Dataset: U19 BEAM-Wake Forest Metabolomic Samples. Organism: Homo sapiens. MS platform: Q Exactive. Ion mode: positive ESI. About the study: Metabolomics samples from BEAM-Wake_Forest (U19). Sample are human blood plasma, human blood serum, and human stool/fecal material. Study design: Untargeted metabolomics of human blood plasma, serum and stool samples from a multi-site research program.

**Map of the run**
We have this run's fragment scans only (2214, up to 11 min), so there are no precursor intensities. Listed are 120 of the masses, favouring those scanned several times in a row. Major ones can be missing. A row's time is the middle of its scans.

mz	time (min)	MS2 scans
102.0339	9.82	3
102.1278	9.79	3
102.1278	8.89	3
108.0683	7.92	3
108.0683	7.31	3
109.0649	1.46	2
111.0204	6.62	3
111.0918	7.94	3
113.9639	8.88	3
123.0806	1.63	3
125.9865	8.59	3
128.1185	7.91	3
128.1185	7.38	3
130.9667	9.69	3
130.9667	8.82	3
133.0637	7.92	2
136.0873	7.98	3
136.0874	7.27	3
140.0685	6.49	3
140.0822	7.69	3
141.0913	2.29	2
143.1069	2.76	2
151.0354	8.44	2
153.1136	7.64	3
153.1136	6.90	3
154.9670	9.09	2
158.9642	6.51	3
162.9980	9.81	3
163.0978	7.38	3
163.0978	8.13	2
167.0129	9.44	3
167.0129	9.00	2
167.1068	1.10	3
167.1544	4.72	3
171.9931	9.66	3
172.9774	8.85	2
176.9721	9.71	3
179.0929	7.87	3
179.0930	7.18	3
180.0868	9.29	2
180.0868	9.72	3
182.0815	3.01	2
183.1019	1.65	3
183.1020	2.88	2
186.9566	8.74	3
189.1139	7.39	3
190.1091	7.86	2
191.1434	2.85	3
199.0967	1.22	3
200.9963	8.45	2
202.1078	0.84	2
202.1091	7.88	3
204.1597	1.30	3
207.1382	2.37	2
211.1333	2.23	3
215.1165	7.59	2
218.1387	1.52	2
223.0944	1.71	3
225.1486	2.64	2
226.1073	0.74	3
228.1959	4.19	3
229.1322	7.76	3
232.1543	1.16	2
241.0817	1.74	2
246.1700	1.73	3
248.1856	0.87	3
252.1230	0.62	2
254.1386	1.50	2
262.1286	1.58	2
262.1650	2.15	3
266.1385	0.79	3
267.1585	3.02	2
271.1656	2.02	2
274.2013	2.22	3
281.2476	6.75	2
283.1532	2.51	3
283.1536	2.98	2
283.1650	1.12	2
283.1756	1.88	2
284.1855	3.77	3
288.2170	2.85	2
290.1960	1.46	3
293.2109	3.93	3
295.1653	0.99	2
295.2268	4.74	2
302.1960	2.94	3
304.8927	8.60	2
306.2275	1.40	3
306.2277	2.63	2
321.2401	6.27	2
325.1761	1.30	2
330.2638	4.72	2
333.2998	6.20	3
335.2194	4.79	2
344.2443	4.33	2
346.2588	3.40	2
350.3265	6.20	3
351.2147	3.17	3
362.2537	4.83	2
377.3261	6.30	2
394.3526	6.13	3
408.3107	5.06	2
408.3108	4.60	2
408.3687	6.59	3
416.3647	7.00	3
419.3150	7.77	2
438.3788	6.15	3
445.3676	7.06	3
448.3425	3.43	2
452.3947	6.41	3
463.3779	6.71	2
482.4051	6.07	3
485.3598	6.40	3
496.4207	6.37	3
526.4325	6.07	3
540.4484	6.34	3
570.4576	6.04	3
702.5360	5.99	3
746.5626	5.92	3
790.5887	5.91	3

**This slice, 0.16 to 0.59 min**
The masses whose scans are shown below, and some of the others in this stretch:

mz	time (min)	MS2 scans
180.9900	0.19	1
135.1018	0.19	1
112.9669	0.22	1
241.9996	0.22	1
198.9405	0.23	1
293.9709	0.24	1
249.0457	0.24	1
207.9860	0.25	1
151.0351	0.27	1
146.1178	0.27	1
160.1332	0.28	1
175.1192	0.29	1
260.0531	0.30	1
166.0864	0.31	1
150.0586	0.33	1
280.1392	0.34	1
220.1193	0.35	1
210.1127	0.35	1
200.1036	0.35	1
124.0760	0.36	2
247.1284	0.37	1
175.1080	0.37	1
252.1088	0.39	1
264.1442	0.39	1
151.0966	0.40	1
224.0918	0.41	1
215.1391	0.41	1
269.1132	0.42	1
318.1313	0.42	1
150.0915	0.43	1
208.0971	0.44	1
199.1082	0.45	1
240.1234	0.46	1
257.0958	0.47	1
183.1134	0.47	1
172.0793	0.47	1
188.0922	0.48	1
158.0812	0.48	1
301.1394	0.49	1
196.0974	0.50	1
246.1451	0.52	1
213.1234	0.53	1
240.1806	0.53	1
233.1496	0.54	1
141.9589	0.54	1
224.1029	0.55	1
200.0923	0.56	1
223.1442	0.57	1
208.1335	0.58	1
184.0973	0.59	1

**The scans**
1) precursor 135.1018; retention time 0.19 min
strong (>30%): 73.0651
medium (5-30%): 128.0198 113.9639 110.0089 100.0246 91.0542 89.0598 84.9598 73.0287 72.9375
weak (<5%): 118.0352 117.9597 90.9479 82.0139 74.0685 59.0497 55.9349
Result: C6H15O3+; most likely C6H14O3 as [M+H]+. No structure assigned. Class: Organooxygen compounds.
Peak formulas, by exact mass: 89.0598 C4H9O2+ | 73.0651 C4H9O+ | 73.0287 C3H5O2+
Candidates for C6H14O3 [M+H]+, with the chance of each: 2-(2-Ethoxyethoxy)ethanol, CCOCCOCCO 0.44 | not listed 0.56

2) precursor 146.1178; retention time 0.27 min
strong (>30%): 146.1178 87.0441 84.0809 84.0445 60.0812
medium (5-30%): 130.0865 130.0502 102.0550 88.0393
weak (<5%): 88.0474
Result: The ion is C7H16NO2+.
Peak formulas, by exact mass: 146.1178 precursor | 130.0865 C6H12NO2+ | 102.0550 C4H8NO2+ | 88.0393 C3H6NO2+ | 87.0441 C4H7O2+ | 84.0809 C5H10N+ | 84.0445 C4H6NO+ | 60.0812 C3H10N+

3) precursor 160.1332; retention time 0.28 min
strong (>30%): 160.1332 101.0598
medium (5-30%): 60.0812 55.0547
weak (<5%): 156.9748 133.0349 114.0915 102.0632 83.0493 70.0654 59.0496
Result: The ion is C8H18NO2+.
Peak formulas, by exact mass: 160.1332 precursor | 114.0915 C6H12NO+ | 101.0598 C5H9O2+ | 83.0493 C5H7O+ | 60.0812 C3H10N+ | 55.0547 C4H7+

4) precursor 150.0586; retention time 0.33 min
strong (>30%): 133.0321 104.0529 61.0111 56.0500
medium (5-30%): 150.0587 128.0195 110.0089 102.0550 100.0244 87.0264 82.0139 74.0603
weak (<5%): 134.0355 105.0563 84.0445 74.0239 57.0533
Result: Neutral formula C5H11NO2S ([M+H]+); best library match Methionine, SMILES CSCCC(N)C(=O)O. Compound class: Organic acids and derivatives > Carboxylic acids and derivatives.
Peak formulas, by exact mass: 150.0587 precursor | 133.0321 C5H9O2S+ | 104.0529 C4H10NS+ | 102.0550 C4H8NO2+ | 87.0264 C4H7S+ | 84.0445 C4H6NO+ | 74.0603 C3H8NO+ | 74.0239 C2H4NO2+ | 61.0111 C2H5S+ | 56.0500 C3H6N+

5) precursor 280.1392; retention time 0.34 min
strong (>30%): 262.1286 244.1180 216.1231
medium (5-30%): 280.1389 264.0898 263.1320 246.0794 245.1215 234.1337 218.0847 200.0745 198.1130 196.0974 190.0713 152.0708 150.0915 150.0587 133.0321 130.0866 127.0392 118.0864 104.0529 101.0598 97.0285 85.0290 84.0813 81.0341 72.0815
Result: C11H22NO7+; most likely C11H21NO7 as [M+H]+. No structure assigned. Class: Carboxylic acids and derivatives.
Peak formulas, by exact mass: 280.1389 precursor | 262.1286 C11H20NO6+ | 244.1180 C11H18NO5+ | 234.1337 C10H20NO5+ | 216.1231 C10H18NO4+ | 198.1130 C10H16NO3+ | 196.0974 C10H14NO3+ | 190.0713 C7H12NO5+ | 152.0708 C8H10NO2+ | 150.0915 C9H12NO+ | 130.0866 C6H12NO2+ | 127.0392 C6H7O3+ | 118.0864 C5H12NO2+ | 101.0598 C5H9O2+ | 97.0285 C5H5O2+ | 85.0290 C4H5O2+ | 84.0813 C5H10N+ | 81.0341 C5H5O+ | 72.0815 C4H10N+
Candidates for C11H21NO7 [M+H]+, with the chance of each: N-(1-Deoxy-1-fructosyl)valine, CC(C)C(NCC1(O)OC(CO)C(O)C1O)C(=O)O 0.15 | CC(C)C(NCC(=O)C(O)C(O)C(O)CO)C(=O)O 0.08 | N-(1-deoxy-fructopyranos-1-yl)-valine betaine, CC(C)C(NCC1(O)OCC(O)C(O)C1O)C(=O)O 0.07 | not listed 0.70

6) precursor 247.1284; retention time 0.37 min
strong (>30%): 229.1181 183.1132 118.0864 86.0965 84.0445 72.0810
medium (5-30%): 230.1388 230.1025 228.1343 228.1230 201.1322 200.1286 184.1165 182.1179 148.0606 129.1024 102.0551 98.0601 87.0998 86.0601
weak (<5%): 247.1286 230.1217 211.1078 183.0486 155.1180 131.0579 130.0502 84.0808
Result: C10H19N2O5+; most likely C10H18N2O5 as [M+H]+. No structure assigned. Class: Carboxylic acids and derivatives.
Peak formulas, by exact mass: 247.1286 precursor | 230.1025 C10H16NO5+ | 229.1181 C10H17N2O4+ | 211.1078 C10H15N2O3+ | 183.1132 C9H15N2O2+ | 148.0606 C5H10NO4+ | 130.0502 C5H8NO3+ | 129.1024 C6H13N2O+ | 118.0864 C5H12NO2+ | 102.0551 C4H8NO2+ | 98.0601 C5H8NO+ | 86.0965 C5H12N+ | 86.0601 C4H8NO+ | 84.0808 C5H10N+ | 84.0445 C4H6NO+ | 72.0810 C4H10N+
Candidates for C10H18N2O5 [M+H]+, with the chance of each: H-glu-val-oh, CC(C)C(NC(=O)C(N)CCC(=O)O)C(=O)O 0.49 | gamma-glutamylvaline, CC(C)C(NC(=O)CCC(N)C(=O)O)C(=O)O 0.09 | not listed 0.42

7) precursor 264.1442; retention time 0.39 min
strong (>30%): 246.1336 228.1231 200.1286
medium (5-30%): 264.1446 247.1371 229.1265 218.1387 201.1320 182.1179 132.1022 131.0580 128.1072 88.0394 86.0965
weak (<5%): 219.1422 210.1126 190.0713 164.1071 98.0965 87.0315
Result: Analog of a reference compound (CC(C)CC(NC(C=O)C(O)C(O)C(O)CO)C(=O)O); mass difference -30.0106, -CH2O. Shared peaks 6, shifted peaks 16. So [M+H]+ of C11H21NO6. Treat the relationship as a lead only.
Peak formulas, by exact mass: 264.1446 precursor | 246.1336 C11H20NO5+ | 228.1231 C11H18NO4+ | 218.1387 C10H20NO4+ | 210.1126 C11H16NO3+ | 200.1286 C10H18NO3+ | 190.0713 C7H12NO5+ | 182.1179 C10H16NO2+ | 164.1071 C10H14NO+ | 132.1022 C6H14NO2+ | 128.1072 C7H14NO+ | 98.0965 C6H12N+ | 88.0394 C3H6NO2+ | 86.0965 C5H12N+

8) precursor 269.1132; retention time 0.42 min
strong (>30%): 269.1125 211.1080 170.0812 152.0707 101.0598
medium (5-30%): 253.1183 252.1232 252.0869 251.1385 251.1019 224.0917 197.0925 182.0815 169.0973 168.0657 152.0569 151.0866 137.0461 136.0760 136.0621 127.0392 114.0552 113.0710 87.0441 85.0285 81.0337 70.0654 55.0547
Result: The ion is C12H17N2O5+. Class: Carboxylic acids and derivatives.
Peak formulas, by exact mass: 269.1125 precursor | 252.0869 C12H14NO5+ | 224.0917 C11H14NO4+ | 211.1080 C10H15N2O3+ | 197.0925 C9H13N2O3+ | 182.0815 C9H12NO3+ | 170.0812 C8H12NO3+ | 169.0973 C8H13N2O2+ | 168.0657 C8H10NO3+ | 152.0707 C8H10NO2+ | 151.0866 C8H11N2O+ | 136.0760 C8H10NO+ | 127.0392 C6H7O3+ | 114.0552 C5H8NO2+ | 113.0710 C5H9N2O+ | 101.0598 C5H9O2+ | 87.0441 C4H7O2+ | 85.0285 C4H5O2+ | 81.0337 C5H5O+ | 70.0654 C4H8N+ | 55.0547 C4H7+

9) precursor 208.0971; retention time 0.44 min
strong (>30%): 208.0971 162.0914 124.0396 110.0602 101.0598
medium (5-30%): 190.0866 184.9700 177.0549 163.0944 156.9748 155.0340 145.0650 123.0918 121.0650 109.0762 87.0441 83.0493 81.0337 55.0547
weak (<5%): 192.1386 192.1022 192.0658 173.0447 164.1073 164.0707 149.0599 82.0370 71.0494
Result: The ion is C11H14NO3+.
Peak formulas, by exact mass: 208.0971 precursor | 192.0658 C10H10NO3+ | 190.0866 C11H12NO2+ | 177.0549 C10H9O3+ | 164.1073 C10H14NO+ | 164.0707 C9H10NO2+ | 162.0914 C10H12NO+ | 149.0599 C9H9O2+ | 145.0650 C10H9O+ | 124.0396 C6H6NO2+ | 121.0650 C8H9O+ | 110.0602 C6H8NO+ | 101.0598 C5H9O2+ | 87.0441 C4H7O2+ | 83.0493 C5H7O+ | 81.0337 C5H5O+ | 71.0494 C4H7O+ | 55.0547 C4H7+

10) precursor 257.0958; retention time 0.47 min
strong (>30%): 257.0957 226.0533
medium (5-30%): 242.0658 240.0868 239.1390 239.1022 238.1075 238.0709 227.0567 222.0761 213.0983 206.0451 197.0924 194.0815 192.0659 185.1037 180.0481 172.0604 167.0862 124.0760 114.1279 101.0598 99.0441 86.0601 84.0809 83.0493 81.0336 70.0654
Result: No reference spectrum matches. Tentative formulas, best first: C11H17N2O3S+, score 0.12. Neutral losses: CH5N to 226.0533. Fragments with one fitting formula: 167.0862 C13H11+, 124.0760 C7H10NO+, 114.1279 C7H16N+, 101.0598 C5H9O2+, 99.0441 C5H7O2+, 86.0601 C4H8NO+, 84.0809 C5H10N+, 83.0493 C5H7O+, 81.0336 C5H5O+, 70.0654 C4H8N+.

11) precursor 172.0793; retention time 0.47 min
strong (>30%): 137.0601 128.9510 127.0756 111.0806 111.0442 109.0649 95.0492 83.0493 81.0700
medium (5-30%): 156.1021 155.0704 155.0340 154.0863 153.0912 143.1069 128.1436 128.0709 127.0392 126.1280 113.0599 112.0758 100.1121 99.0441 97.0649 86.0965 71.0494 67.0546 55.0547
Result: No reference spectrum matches. No formula scored well. Fragments with one fitting formula: 112.0758 C6H10NO+, 111.0806 C7H11O+, 109.0649 C7H9O+, 100.1121 C6H14N+, 97.0649 C6H9O+, 95.0492 C6H7O+, 86.0965 C5H12N+, 83.0493 C5H7O+, 81.0700 C6H9+, 71.0494 C4H7O+, 67.0546 C5H7+, 55.0547 C4H7+.

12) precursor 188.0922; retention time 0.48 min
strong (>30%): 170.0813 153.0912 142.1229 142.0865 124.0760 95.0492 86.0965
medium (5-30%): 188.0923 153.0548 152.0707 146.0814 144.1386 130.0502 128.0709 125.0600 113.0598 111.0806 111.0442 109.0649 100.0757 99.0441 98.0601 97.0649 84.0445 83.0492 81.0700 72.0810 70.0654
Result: The ion is C8H14NO4+.
Peak formulas, by exact mass: 188.0923 precursor | 170.0813 C8H12NO3+ | 153.0548 C8H9O3+ | 152.0707 C8H10NO2+ | 146.0814 C6H12NO3+ | 142.0865 C7H12NO2+ | 130.0502 C5H8NO3+ | 128.0709 C6H10NO2+ | 125.0600 C7H9O2+ | 124.0760 C7H10NO+ | 113.0598 C6H9O2+ | 111.0806 C7H11O+ | 111.0442 C6H7O2+ | 109.0649 C7H9O+ | 100.0757 C5H10NO+ | 99.0441 C5H7O2+ | 98.0601 C5H8NO+ | 97.0649 C6H9O+ | 95.0492 C6H7O+ | 86.0965 C5H12N+ | 84.0445 C4H6NO+ | 83.0492 C5H7O+ | 81.0700 C6H9+ | 72.0810 C4H10N+ | 70.0654 C4H8N+

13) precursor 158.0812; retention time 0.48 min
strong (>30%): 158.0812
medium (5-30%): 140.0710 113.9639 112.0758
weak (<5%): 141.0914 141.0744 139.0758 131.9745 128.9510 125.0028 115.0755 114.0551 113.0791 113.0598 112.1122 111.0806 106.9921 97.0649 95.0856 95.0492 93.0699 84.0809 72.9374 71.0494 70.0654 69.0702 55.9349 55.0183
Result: C7H12NO3+; most likely C7H11NO3 as [M+H]+. No structure assigned.
Peak formulas, by exact mass: 158.0812 precursor | 140.0710 C7H10NO2+ | 114.0551 C5H8NO2+ | 113.0598 C6H9O2+ | 112.0758 C6H10NO+ | 97.0649 C6H9O+ | 84.0809 C5H10N+ | 71.0494 C4H7O+ | 70.0654 C4H8N+ | 69.0702 C5H9+ | 55.0183 C3H3O+

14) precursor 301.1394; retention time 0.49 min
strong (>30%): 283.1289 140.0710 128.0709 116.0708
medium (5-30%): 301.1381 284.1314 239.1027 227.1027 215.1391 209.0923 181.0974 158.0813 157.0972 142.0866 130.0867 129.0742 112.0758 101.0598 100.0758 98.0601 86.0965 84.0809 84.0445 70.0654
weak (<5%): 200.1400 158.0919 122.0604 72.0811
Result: C13H21N2O6+; most likely C13H20N2O6 as [M+H]+. No structure assigned.
Peak formulas, by exact mass: 301.1381 precursor | 283.1289 C13H19N2O5+ | 239.1027 C11H15N2O4+ | 227.1027 C10H15N2O4+ | 215.1391 C10H19N2O3+ | 209.0923 C10H13N2O3+ | 181.0974 C9H13N2O2+ | 158.0813 C7H12NO3+ | 157.0972 C7H13N2O2+ | 142.0866 C7H12NO2+ | 140.0710 C7H10NO2+ | 130.0867 C6H12NO2+ | 128.0709 C6H10NO2+ | 122.0604 C7H8NO+ | 116.0708 C5H10NO2+ | 112.0758 C6H10NO+ | 101.0598 C5H9O2+ | 100.0758 C5H10NO+ | 98.0601 C5H8NO+ | 86.0965 C5H12N+ | 84.0809 C5H10N+ | 84.0445 C4H6NO+ | 72.0811 C4H10N+ | 70.0654 C4H8N+

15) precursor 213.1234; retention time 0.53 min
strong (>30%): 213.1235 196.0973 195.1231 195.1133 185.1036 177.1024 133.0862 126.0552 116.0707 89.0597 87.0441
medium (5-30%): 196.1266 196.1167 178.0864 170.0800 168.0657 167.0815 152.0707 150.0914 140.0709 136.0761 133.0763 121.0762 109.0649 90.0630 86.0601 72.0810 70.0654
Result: C10H17N2O3+; most likely C10H16N2O3 as [M+H]+. No structure assigned.
Peak formulas, by exact mass: 213.1235 precursor | 196.0973 C10H14NO3+ | 195.1133 C10H15N2O2+ | 178.0864 C10H12NO2+ | 177.1024 C10H13N2O+ | 168.0657 C8H10NO3+ | 167.0815 C8H11N2O2+ | 152.0707 C8H10NO2+ | 150.0914 C9H12NO+ | 140.0709 C7H10NO2+ | 136.0761 C8H10NO+ | 133.0862 C6H13O3+ | 133.0763 C8H9N2+ | 126.0552 C6H8NO2+ | 121.0762 C7H9N2+ | 116.0707 C5H10NO2+ | 109.0649 C7H9O+ | 89.0597 C4H9O2+ | 87.0441 C4H7O2+ | 86.0601 C4H8NO+ | 72.0810 C4H10N+ | 70.0654 C4H8N+
Candidates for C10H16N2O3 [M+H]+, with the chance of each: OCCc1cnc(CCO)c(CCO)n1 (in silico) 0.13 | not listed 0.87

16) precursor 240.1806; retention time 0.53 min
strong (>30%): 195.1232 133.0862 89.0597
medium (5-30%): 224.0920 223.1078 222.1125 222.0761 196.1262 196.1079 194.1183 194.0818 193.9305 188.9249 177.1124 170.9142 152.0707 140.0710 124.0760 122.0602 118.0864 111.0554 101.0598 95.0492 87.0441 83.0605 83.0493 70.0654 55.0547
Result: Tentative composition C10H26NO5+.
Peak formulas, by exact mass: 195.1232 C8H19O5+ | 177.1124 C8H17O4+ | 101.0598 C5H9O2+ | 95.0492 C6H7O+ | 89.0597 C4H9O2+ | 87.0441 C4H7O2+ | 83.0493 C5H7O+ | 55.0547 C4H7+
Candidates for C10H22O5 [M+NH4]+, with the chance of each: 3,6,9,12-Tetraoxatetradecan-1-ol, CCOCCOCCOCCOCCO 0.11 | not listed 0.89

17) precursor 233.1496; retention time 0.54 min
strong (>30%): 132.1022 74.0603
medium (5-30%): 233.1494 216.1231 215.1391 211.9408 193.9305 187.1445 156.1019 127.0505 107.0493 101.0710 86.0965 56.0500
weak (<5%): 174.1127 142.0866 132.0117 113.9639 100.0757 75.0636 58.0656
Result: C10H21N2O4+; most likely C10H20N2O4 as [M+H]+. No structure assigned. Class: Carboxylic acids and derivatives.
Peak formulas, by exact mass: 233.1494 precursor | 216.1231 C10H18NO4+ | 215.1391 C10H19N2O3+ | 187.1445 C9H19N2O2+ | 174.1127 C8H16NO3+ | 156.1019 C8H14NO2+ | 132.1022 C6H14NO2+ | 127.0505 C5H7N2O2+ | 107.0493 C7H7O+ | 101.0710 C4H9N2O+ | 86.0965 C5H12N+ | 74.0603 C3H8NO+ | 56.0500 C3H6N+

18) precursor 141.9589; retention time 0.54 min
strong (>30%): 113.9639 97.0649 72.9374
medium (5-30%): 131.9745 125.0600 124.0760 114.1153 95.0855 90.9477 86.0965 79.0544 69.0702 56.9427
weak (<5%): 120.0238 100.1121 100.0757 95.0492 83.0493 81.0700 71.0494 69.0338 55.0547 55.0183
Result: Probably not a sample metabolite as such: iron adduct ion, FeC3H4NO2+. A better scan would help confirm this.

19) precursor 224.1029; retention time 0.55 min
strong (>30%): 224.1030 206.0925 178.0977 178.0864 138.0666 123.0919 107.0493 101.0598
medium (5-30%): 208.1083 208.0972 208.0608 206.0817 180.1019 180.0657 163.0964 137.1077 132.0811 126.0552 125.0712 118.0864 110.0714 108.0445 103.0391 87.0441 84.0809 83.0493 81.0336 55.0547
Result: The ion is C10H14N3O3+.
Peak formulas, by exact mass: 224.1030 precursor | 206.0925 C10H12N3O2+ | 180.0657 C9H10NO3+ | 178.0977 C9H12N3O+ | 138.0666 C6H8N3O+ | 137.1077 C8H13N2+ | 132.0811 C9H10N+ | 126.0552 C6H8NO2+ | 125.0712 C6H9N2O+ | 123.0919 C7H11N2+ | 110.0714 C5H8N3+ | 108.0445 C6H6NO+ | 107.0493 C7H7O+ | 103.0391 C4H7O3+ | 101.0598 C5H9O2+ | 87.0441 C4H7O2+ | 84.0809 C5H10N+ | 83.0493 C5H7O+ | 81.0336 C5H5O+ | 55.0547 C4H7+

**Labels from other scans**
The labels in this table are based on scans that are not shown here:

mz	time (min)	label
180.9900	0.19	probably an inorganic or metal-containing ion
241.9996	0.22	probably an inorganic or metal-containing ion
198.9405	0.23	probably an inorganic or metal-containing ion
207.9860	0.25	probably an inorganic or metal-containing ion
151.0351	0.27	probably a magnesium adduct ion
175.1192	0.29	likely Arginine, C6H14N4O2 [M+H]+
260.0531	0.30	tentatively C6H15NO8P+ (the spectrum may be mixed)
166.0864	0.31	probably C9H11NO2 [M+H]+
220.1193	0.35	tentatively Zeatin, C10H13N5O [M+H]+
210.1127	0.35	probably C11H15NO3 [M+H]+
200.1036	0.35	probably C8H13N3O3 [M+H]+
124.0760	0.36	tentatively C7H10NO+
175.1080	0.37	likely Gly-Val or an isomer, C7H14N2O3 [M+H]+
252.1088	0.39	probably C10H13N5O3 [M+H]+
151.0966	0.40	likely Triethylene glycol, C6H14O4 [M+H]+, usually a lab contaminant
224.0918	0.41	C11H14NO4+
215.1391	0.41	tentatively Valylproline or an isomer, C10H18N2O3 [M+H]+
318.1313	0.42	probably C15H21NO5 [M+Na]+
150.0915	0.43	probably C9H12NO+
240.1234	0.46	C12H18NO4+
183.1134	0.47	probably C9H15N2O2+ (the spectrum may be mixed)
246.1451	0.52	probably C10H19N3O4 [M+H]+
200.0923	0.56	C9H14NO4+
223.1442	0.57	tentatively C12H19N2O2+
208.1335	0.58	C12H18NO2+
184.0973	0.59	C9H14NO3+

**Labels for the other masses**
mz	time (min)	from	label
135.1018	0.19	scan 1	probably C6H14O3 [M+H]+
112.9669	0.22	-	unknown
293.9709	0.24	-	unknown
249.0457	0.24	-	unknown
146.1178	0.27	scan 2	C7H16NO2+
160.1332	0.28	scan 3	C8H18NO2+
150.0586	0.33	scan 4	putatively Methionine, C5H11NO2S [M+H]+
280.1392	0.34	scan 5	probably C11H21NO7 [M+H]+
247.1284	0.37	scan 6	probably C10H18N2O5 [M+H]+
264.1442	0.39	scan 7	probably C11H21NO6 [M+H]+
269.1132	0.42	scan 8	C12H17N2O5+
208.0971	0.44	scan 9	C11H14NO3+
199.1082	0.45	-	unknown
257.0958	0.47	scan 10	unknown
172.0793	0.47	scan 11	unknown
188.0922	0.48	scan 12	C8H14NO4+
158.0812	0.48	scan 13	probably C7H11NO3 [M+H]+
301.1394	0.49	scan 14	probably C13H20N2O6 [M+H]+
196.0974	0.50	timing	probably [M+H-NH3]+ of the molecule that gives 213.1234 (C10H16N2O3)
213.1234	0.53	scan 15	probably C10H16N2O3 [M+H]+
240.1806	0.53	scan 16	tentatively C10H26NO5+
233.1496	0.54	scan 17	probably C10H20N2O4 [M+H]+
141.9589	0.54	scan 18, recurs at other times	probably an iron adduct ion (perhaps background, or a peak's tail)
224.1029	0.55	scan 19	C10H14N3O3+

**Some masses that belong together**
- At 0.53 min, 2 masses probably come from one molecule, C10H16N2O3: 213.1234 [M+H]+ and 196.0974 [M+H-NH3]+.